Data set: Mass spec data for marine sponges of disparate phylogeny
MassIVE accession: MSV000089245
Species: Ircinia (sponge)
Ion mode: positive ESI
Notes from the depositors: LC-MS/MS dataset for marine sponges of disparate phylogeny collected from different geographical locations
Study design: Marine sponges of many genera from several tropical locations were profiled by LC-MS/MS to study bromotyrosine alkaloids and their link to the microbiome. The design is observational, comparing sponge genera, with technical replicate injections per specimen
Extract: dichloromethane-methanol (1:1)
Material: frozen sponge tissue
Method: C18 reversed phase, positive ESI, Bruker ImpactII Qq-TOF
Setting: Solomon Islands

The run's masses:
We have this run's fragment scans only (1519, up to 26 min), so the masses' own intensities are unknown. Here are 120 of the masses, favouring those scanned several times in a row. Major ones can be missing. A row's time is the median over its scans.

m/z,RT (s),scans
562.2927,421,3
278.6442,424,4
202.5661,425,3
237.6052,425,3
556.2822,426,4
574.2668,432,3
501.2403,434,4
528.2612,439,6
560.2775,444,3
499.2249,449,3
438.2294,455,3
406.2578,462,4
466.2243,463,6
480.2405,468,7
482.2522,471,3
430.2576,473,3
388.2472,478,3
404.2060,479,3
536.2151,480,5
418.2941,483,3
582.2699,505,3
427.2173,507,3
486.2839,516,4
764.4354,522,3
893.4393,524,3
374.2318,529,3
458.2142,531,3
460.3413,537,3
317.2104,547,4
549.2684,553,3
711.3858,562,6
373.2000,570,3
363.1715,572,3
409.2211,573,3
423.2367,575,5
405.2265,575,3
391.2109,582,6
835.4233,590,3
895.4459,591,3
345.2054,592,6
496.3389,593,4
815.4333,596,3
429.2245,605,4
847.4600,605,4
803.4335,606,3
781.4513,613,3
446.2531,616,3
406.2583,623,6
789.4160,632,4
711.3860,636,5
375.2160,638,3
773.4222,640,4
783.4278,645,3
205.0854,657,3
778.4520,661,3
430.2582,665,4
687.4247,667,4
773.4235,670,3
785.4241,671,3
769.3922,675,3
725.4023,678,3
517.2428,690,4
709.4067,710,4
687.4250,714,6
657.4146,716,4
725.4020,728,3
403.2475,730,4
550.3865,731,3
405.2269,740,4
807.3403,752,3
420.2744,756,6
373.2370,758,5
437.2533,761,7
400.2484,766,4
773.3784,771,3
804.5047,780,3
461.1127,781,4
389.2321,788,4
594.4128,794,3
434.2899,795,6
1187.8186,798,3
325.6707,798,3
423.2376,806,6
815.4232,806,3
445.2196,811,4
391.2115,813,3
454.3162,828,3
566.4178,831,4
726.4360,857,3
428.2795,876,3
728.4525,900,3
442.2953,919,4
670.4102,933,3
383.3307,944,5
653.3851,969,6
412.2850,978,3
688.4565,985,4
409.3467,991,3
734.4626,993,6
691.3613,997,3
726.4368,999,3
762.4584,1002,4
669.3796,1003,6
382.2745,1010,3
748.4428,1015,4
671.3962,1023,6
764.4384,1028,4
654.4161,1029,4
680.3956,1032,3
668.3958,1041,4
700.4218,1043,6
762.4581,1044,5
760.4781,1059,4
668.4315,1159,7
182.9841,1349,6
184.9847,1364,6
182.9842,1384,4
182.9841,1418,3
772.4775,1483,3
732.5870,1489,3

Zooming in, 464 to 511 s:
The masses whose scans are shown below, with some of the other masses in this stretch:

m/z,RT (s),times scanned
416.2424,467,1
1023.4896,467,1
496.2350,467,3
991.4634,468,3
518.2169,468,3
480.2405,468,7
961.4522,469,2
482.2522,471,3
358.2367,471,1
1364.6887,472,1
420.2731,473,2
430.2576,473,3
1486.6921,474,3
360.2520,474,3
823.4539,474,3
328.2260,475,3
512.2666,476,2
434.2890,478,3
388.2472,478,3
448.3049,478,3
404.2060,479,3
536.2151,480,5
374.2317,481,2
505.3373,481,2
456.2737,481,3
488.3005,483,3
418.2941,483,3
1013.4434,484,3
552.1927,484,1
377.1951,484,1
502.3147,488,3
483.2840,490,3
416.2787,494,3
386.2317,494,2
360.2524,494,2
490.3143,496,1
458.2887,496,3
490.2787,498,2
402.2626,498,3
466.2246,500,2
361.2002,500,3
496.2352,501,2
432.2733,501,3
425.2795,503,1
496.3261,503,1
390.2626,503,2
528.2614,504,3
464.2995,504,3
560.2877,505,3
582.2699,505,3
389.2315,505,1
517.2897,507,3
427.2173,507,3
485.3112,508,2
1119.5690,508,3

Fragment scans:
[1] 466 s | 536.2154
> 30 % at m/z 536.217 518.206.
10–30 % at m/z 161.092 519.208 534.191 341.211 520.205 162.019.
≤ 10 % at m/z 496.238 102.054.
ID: Tentative formulas, best first: C25H35N3O8P+, score 0.36; C30H29F3N3O3+, score 0.25; C30H31N3NaO5+, score 0.10. Precursor loses H2O to 518.206. By mass alone: 102.054 C4H8NO2+.

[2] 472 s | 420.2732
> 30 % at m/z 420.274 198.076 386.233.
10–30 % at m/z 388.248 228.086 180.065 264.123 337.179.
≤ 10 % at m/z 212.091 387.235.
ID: C24H38NO5+; most likely C24H37NO5 as [M+H]+. No structure assigned.
Peak assignments:
- 420.274: precursor
- 388.248: C23H34NO4+ (loss of CH4O)
- 386.233: C23H32NO4+
- 264.123: C14H18NO4+ (loss of C10H20O)
- 228.086: C10H14NO5+ (loss of C14H24)
- 212.091: C10H14NO4+
- 198.076: C9H12NO4+
- 180.065: C9H10NO3+

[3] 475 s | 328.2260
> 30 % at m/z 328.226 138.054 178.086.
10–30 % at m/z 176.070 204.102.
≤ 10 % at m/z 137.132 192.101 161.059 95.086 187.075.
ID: Tentative composition C21H30NO2+.
Peak assignments:
- 328.226: precursor
- 204.102: C12H14NO2+ (loss of C9H16)
- 192.101: C11H14NO2+ (loss of C10H16)
- 187.075: C12H11O2+ (loss of C9H19N)
- 178.086: C10H12NO2+ (loss of C11H18)
- 176.070: C10H10NO2+ (loss of C11H20)
- 161.059: C10H9O2+ (loss of C11H21N)
- 138.054: C7H8NO2+ (loss of C14H22)
- 95.086: C7H11+

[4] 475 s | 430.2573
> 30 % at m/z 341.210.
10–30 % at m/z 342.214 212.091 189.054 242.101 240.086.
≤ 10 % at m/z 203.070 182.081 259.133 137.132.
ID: Tentative formulas, best first: C25H36NO5+, score 0.48.

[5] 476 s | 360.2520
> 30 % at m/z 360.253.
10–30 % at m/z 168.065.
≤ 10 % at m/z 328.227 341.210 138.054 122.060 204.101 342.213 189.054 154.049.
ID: C22H34NO3+; most likely C22H33NO3 as [M+H]+. No structure assigned.
Peak assignments:
- 360.253: precursor
- 328.227: C21H30NO2+ (loss of CH4O)
- 204.101: C12H14NO2+ (loss of C10H20O)
- 189.054: C11H9O3+ (loss of C11H25N)
- 168.065: C8H10NO3+ (loss of C14H24)
- 154.049: C7H8NO3+
- 138.054: C7H8NO2+
- 122.060: C7H8NO+

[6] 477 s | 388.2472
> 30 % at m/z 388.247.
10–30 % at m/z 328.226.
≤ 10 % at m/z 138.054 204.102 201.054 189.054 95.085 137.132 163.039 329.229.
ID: Ion formula C23H34NO4+; adduct and structure open.
Peak assignments:
- 388.247: precursor
- 328.226: C21H30NO2+ (loss of C2H4O2)
- 204.102: C12H14NO2+ (loss of C11H20O2)
- 201.054: C12H9O3+ (loss of C11H25NO)
- 189.054: C11H9O3+ (loss of C12H25NO)
- 163.039: C9H7O3+
- 138.054: C7H8NO2+
- 95.085: C7H11+

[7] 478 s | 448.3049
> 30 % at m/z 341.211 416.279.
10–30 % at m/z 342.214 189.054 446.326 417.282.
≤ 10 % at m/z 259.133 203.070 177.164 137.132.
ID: Tentative composition C26H42NO5+. Much of the strong signal is not assigned to this ion.

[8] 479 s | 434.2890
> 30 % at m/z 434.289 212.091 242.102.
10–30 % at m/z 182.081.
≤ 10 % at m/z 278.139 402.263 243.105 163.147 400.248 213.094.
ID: C25H40NO5+; most likely C25H39NO5 as [M+H]+. No structure assigned.
Peak assignments:
- 434.289: precursor
- 402.263: C24H36NO4+ (loss of CH4O)
- 400.248: C24H34NO4+
- 278.139: C15H20NO4+ (loss of C10H20O)
- 242.102: C11H16NO5+ (loss of C14H24)
- 212.091: C10H14NO4+
- 182.081: C9H12NO3+
- 163.147: C12H19+

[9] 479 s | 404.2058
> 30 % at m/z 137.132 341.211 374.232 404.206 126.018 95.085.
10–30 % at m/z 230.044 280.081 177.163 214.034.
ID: Ion formula C22H30NO6+; adduct and structure open. A better scan would help confirm this.
Peak assignments:
- 404.206: precursor
- 280.081: C13H14NO6+ (loss of C9H16)
- 230.044: C12H8NO4+ (loss of C10H22O2)
- 214.034: C8H8NO6+ (loss of C14H22)
- 95.085: C7H11+

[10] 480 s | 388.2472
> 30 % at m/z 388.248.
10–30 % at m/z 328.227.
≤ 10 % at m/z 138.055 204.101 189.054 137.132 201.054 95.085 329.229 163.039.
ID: C23H34NO4+; most likely C23H33NO4 as [M+H]+. No structure assigned.
Peak assignments:
- 388.248: precursor
- 328.227: C21H30NO2+ (loss of C2H4O2)
- 204.101: C12H14NO2+ (loss of C11H20O2)
- 201.054: C12H9O3+ (loss of C11H25NO)
- 189.054: C11H9O3+ (loss of C12H25NO)
- 163.039: C9H7O3+
- 138.055: C7H8NO2+
- 95.085: C7H11+

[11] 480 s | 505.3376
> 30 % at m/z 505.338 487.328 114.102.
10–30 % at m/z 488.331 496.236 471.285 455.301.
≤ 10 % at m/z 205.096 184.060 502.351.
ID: C27H45N4O5+; most likely C27H44N4O5 as [M+H]+. No structure assigned.
Peak assignments:
- 505.338: precursor
- 487.328: C27H43N4O4+ (loss of H2O)
- 455.301: C26H39N4O3+
- 205.096: C11H13N2O2+
- 184.060: C8H10NO4+
- 114.102: C5H12N3+

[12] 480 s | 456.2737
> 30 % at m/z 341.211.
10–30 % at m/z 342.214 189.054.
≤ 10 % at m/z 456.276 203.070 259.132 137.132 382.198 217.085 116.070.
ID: Comes out with scan 8, and together they fit one molecule, C25H39NO5, as [M+H]+ there and [M+Na]+ here. Going by this scan only: Ion formula C27H38NO5+; adduct and structure open.
Peak assignments:
- 456.276: precursor
- 382.198: C23H28NO4+ (loss of C4H10O)
- 341.211: C22H29O3+ (loss of C5H9NO2)
- 259.132: C16H19O3+ (loss of C11H19NO2)
- 203.070: C12H11O3+
- 189.054: C11H9O3+

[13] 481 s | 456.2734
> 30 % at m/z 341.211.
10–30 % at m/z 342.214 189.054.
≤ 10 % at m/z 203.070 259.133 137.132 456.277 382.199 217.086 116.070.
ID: Elutes with scan 8, and the two masses fit one molecule, C25H39NO5, as [M+H]+ there and [M+Na]+ here. From this scan alone: Ion formula C27H38NO5+; adduct and structure open.
Peak assignments:
- 456.277: precursor
- 382.199: C23H28NO4+ (loss of C4H10O)
- 341.211: C22H29O3+ (loss of C5H9NO2)
- 259.133: C16H19O3+ (loss of C11H19NO2)
- 217.086: C13H13O3+
- 203.070: C12H11O3+
- 189.054: C11H9O3+
- 116.070: C5H10NO2+

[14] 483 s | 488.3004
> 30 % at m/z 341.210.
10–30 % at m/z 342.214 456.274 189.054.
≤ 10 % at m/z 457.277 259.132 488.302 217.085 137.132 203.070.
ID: C28H42NO6+; most likely C28H41NO6 as [M+H]+. No structure assigned.
Peak assignments:
- 488.302: precursor
- 456.274: C27H38NO5+ (loss of CH4O)
- 341.210: C22H29O3+ (loss of C6H13NO3)
- 259.132: C16H19O3+
- 217.085: C13H13O3+
- 203.070: C12H11O3+
- 189.054: C11H9O3+

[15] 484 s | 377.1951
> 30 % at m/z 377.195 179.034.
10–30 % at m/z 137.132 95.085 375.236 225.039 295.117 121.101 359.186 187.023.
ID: C21H29O6+; most likely C21H28O6 as [M+H]+. No structure assigned.
Peak assignments:
- 377.195: precursor
- 359.186: C21H27O5+ (loss of H2O)
- 295.117: C15H19O6+ (loss of C6H10)
- 225.039: C10H9O6+ (loss of C11H20)
- 187.023: C7H7O6+ (loss of C14H22)
- 179.034: C9H7O4+ (loss of C12H22O2)
- 121.101: C9H13+
- 95.085: C7H11+

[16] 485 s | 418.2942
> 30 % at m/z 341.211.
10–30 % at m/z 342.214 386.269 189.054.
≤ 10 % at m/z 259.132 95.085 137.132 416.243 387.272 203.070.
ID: Tentative formulas, best first: C25H40NO4+, score 0.46. Precursor loses CH4O to 386.269. By mass alone: 95.085 C7H11+.

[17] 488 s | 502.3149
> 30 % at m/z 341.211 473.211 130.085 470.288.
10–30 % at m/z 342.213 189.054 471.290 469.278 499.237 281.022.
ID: Precursor loses CH4O to 470.288.

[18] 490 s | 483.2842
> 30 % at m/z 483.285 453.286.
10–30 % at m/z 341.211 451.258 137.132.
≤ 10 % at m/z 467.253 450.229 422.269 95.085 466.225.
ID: Tentative formulas, best first: C28H39N2O5+, score 0.11. Precursor loses CH4O to 451.258.

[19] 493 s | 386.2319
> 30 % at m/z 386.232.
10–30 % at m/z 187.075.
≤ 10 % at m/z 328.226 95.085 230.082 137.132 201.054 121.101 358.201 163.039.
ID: C23H32NO4+; most likely C23H31NO4 as [M+H]+. No structure assigned. Likely class: Isoindoles and derivatives.
Structure candidates for C23H31NO4 [M+H]+, most likely first:
- Stachybotrin B, CC(C)=CCCC(C)=CCCC1(C)Oc2c(c(O)cc3c2CNC3=O)CC1O (35%)
- CC(C)=CCCC(C)=CCCC(C)(O)C1Cc2c(O)cc3c(c2O1)CNC3=O (5%)
- not listed (60%)
Peak assignments:
- 386.232: precursor
- 358.201: C21H28NO4+ (loss of C2H4)
- 328.226: C21H30NO2+ (loss of C2H2O2)
- 230.082: C13H12NO3+ (loss of C10H20O)
- 201.054: C12H9O3+ (loss of C11H23NO)
- 187.075: C12H11O2+ (loss of C11H21NO2)
- 163.039: C9H7O3+
- 121.101: C9H13+
- 95.085: C7H11+

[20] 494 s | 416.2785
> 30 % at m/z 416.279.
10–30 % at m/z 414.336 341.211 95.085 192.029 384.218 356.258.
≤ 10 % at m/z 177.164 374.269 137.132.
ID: C25H38NO4+; most likely C25H37NO4 as [M+H]+. No structure assigned.
Peak assignments:
- 416.279: precursor
- 374.269: C23H36NO3+ (loss of C2H2O)
- 356.258: C23H34NO2+ (loss of C2H4O2)
- 341.211: C22H29O3+ (loss of C3H9NO)
- 192.029: C9H6NO4+
- 95.085: C7H11+

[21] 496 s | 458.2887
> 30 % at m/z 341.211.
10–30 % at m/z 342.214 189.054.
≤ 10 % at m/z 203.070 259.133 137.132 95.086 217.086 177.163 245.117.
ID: Tentative composition C27H40NO5+. This spectrum alone may not be enough to confirm it.
Peak assignments:
- 341.211: C22H29O3+ (loss of C5H11NO2)
- 259.133: C16H19O3+ (loss of C11H21NO2)
- 217.086: C13H13O3+
- 203.070: C12H11O3+
- 189.054: C11H9O3+
- 95.086: C7H11+

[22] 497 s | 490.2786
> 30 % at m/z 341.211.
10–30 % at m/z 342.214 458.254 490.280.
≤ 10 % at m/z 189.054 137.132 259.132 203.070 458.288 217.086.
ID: C27H40NO7+; most likely C27H39NO7 as [M+H]+. No structure assigned.
Peak assignments:
- 490.280: precursor
- 458.254: C26H36NO6+ (loss of CH4O)
- 341.211: C22H29O3+ (loss of C5H11NO4)
- 259.132: C16H19O3+
- 203.070: C12H11O3+
- 189.054: C11H9O3+

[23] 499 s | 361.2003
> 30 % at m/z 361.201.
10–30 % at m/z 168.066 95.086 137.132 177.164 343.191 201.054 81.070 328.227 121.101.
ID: Tentative composition C21H29O5+.
Peak assignments:
- 361.201: precursor
- 343.191: C21H27O4+ (loss of H2O)
- 201.054: C12H9O3+ (loss of C9H20O2)
- 121.101: C9H13+
- 95.086: C7H11+
- 81.070: C6H9+

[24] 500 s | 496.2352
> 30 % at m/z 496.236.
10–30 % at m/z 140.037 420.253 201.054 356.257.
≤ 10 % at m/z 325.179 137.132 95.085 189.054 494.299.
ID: Tentative formulas, best first: C25H38NO7S+, score 0.31.

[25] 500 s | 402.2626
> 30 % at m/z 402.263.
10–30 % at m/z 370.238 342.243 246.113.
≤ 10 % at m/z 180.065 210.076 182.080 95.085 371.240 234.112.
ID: C24H36NO4+; most likely C24H35NO4 as [M+H]+. No structure assigned.
Peak assignments:
- 402.263: precursor
- 370.238: C23H32NO3+ (loss of CH4O)
- 342.243: C22H32NO2+ (loss of C2H4O2)
- 246.113: C14H16NO3+ (loss of C10H20O)
- 234.112: C13H16NO3+ (loss of C11H20O)
- 210.076: C10H12NO4+ (loss of C14H24)
- 182.080: C9H12NO3+
- 180.065: C9H10NO3+
- 95.085: C7H11+

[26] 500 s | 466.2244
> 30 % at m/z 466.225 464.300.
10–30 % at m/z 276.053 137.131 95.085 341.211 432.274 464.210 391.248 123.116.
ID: By mass alone: 95.085 C7H11+.

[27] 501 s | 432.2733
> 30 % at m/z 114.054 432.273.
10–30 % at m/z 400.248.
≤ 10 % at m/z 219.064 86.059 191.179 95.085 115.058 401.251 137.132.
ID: C25H38NO5+; most likely C25H37NO5 as [M+H]+. No structure assigned.
Peak assignments:
- 432.273: precursor
- 400.248: C24H34NO4+ (loss of CH4O)
- 219.064: C12H11O4+
- 191.179: C14H23+
- 114.054: C5H8NO2+
- 95.085: C7H11+
- 86.059: C4H8NO+

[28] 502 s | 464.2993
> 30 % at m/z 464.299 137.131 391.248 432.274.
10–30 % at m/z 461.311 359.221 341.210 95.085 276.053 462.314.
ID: Tentative composition C26H42NO6+.
Peak assignments:
- 464.299: precursor
- 432.274: C25H38NO5+ (loss of CH4O)
- 391.248: C23H35O5+ (loss of C3H7NO)
- 359.221: C22H31O4+ (loss of C4H11NO2)
- 95.085: C7H11+

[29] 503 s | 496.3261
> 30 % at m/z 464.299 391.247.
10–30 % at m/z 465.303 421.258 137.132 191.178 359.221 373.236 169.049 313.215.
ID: Precursor loses CH4O to 464.299.

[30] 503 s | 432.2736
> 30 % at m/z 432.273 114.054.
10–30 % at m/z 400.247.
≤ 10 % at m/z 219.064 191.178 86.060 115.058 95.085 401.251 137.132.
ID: Tentative composition C25H38NO5+.
Peak assignments:
- 432.273: precursor
- 400.247: C24H34NO4+ (loss of CH4O)
- 219.064: C12H11O4+
- 191.178: C14H23+
- 114.054: C5H8NO2+
- 95.085: C7H11+
- 86.060: C4H8NO+

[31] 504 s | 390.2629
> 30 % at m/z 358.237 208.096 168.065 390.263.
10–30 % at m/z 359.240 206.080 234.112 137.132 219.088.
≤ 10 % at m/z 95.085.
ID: C23H36NO4+; most likely C23H35NO4 as [M+H]+. No structure assigned.
Peak assignments:
- 390.263: precursor
- 358.237: C22H32NO3+ (loss of CH4O)
- 234.112: C13H16NO3+ (loss of C10H20O)
- 208.096: C11H14NO3+ (loss of C12H22O)
- 206.080: C11H12NO3+ (loss of C12H24O)
- 168.065: C8H10NO3+
- 95.085: C7H11+

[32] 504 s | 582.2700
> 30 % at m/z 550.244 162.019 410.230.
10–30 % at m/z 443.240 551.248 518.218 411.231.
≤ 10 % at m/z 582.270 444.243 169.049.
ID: Tentative formulas, best first: C32H40NO9+, score 0.39. Precursor loses CH4O to 550.244.

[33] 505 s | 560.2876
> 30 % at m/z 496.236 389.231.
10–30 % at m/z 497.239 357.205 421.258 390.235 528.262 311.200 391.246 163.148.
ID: Precursor loses CH4O to 528.262, C8H13NO5 to 357.205. By mass alone: 163.148 C12H19+.

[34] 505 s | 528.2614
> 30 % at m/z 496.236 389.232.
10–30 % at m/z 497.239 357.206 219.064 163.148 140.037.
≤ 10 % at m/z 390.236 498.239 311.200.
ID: Precursor loses CH4O to 496.236. By mass alone: 163.148 C12H19+.

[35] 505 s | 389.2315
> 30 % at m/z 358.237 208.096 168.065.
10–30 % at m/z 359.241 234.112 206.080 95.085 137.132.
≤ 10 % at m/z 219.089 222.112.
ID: By mass alone: 95.085 C7H11+.

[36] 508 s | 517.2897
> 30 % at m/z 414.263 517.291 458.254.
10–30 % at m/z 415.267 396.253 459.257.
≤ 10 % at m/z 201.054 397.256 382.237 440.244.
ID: Tentative composition C28H41N2O7+.
Peak assignments:
- 517.291: precursor
- 458.254: C26H36NO6+ (loss of C2H5NO)
- 440.244: C26H34NO5+ (loss of C2H7NO2)
- 414.263: C25H36NO4+ (loss of C3H5NO3)
- 396.253: C25H34NO3+ (loss of C3H7NO4)
- 382.237: C24H32NO3+ (loss of C4H9NO4)
- 201.054: C12H9O3+

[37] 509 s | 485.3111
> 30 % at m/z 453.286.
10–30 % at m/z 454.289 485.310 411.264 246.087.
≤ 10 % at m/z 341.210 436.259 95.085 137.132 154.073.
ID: C27H41N4O4+; most likely C27H40N4O4 as [M+H]+. No structure assigned.
Peak assignments:
- 485.310: precursor
- 453.286: C26H37N4O3+ (loss of CH4O)
- 436.259: C26H34N3O3+
- 411.264: C25H35N2O3+ (loss of C2H6N2O)
- 341.210: C22H29O3+ (loss of C5H12N4O)
- 246.087: C12H12N3O3+
- 95.085: C7H11+

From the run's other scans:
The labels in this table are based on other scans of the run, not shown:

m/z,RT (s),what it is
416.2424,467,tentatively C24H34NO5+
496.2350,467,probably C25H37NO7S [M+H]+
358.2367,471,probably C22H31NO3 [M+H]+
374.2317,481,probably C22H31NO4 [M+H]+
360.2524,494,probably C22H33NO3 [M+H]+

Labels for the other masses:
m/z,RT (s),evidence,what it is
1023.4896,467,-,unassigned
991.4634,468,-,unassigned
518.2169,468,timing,probably [M+Na]+ of the molecule that gives 496.2350 (C25H37NO7S)
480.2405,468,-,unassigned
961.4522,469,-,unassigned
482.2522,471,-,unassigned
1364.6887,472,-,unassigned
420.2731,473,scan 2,probably C24H37NO5 [M+H]+
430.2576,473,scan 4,unassigned
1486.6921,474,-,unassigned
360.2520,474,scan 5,probably C22H33NO3 [M+H]+
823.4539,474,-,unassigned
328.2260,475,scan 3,tentatively C21H30NO2+
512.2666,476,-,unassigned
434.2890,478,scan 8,probably C25H39NO5 [M+H]+
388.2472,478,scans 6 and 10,probably C23H33NO4 [M+H]+
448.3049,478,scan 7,tentatively C26H42NO5+ (the spectrum may be mixed)
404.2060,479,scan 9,probably C22H30NO6+
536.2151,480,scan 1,unassigned
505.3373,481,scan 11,probably C27H44N4O5 [M+H]+
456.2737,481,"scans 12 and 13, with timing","C27H38NO5+, though it may just be [M+Na]+ of the molecule that gives 434.2890 (C25H39NO5)"
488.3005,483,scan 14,probably C28H41NO6 [M+H]+
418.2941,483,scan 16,unassigned
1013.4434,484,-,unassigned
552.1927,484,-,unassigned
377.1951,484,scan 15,probably C21H28O6 [M+H]+
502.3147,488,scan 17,unassigned
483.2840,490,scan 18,unassigned
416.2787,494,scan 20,probably C25H37NO4 [M+H]+
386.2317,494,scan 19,probably C23H31NO4 [M+H]+
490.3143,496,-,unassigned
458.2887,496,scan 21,tentatively C27H40NO5+
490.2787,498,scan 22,probably C27H39NO7 [M+H]+
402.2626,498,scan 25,probably C24H35NO4 [M+H]+
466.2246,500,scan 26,unassigned
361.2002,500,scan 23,tentatively C21H29O5+
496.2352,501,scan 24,unassigned
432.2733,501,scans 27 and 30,probably C25H37NO5 [M+H]+
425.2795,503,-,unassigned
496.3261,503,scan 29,unassigned
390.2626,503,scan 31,probably C23H35NO4 [M+H]+
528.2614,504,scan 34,unassigned
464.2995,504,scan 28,tentatively C26H42NO6+
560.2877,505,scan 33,unassigned
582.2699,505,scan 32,unassigned
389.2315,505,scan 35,unassigned
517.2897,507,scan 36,tentatively C28H41N2O7+
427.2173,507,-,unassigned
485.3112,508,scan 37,probably C27H40N4O4 [M+H]+
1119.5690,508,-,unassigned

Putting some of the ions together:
- At 467 s, 2 masses probably come from one molecule, C25H37NO7S: 496.2350 [M+H]+ and 518.2169 [M+Na]+.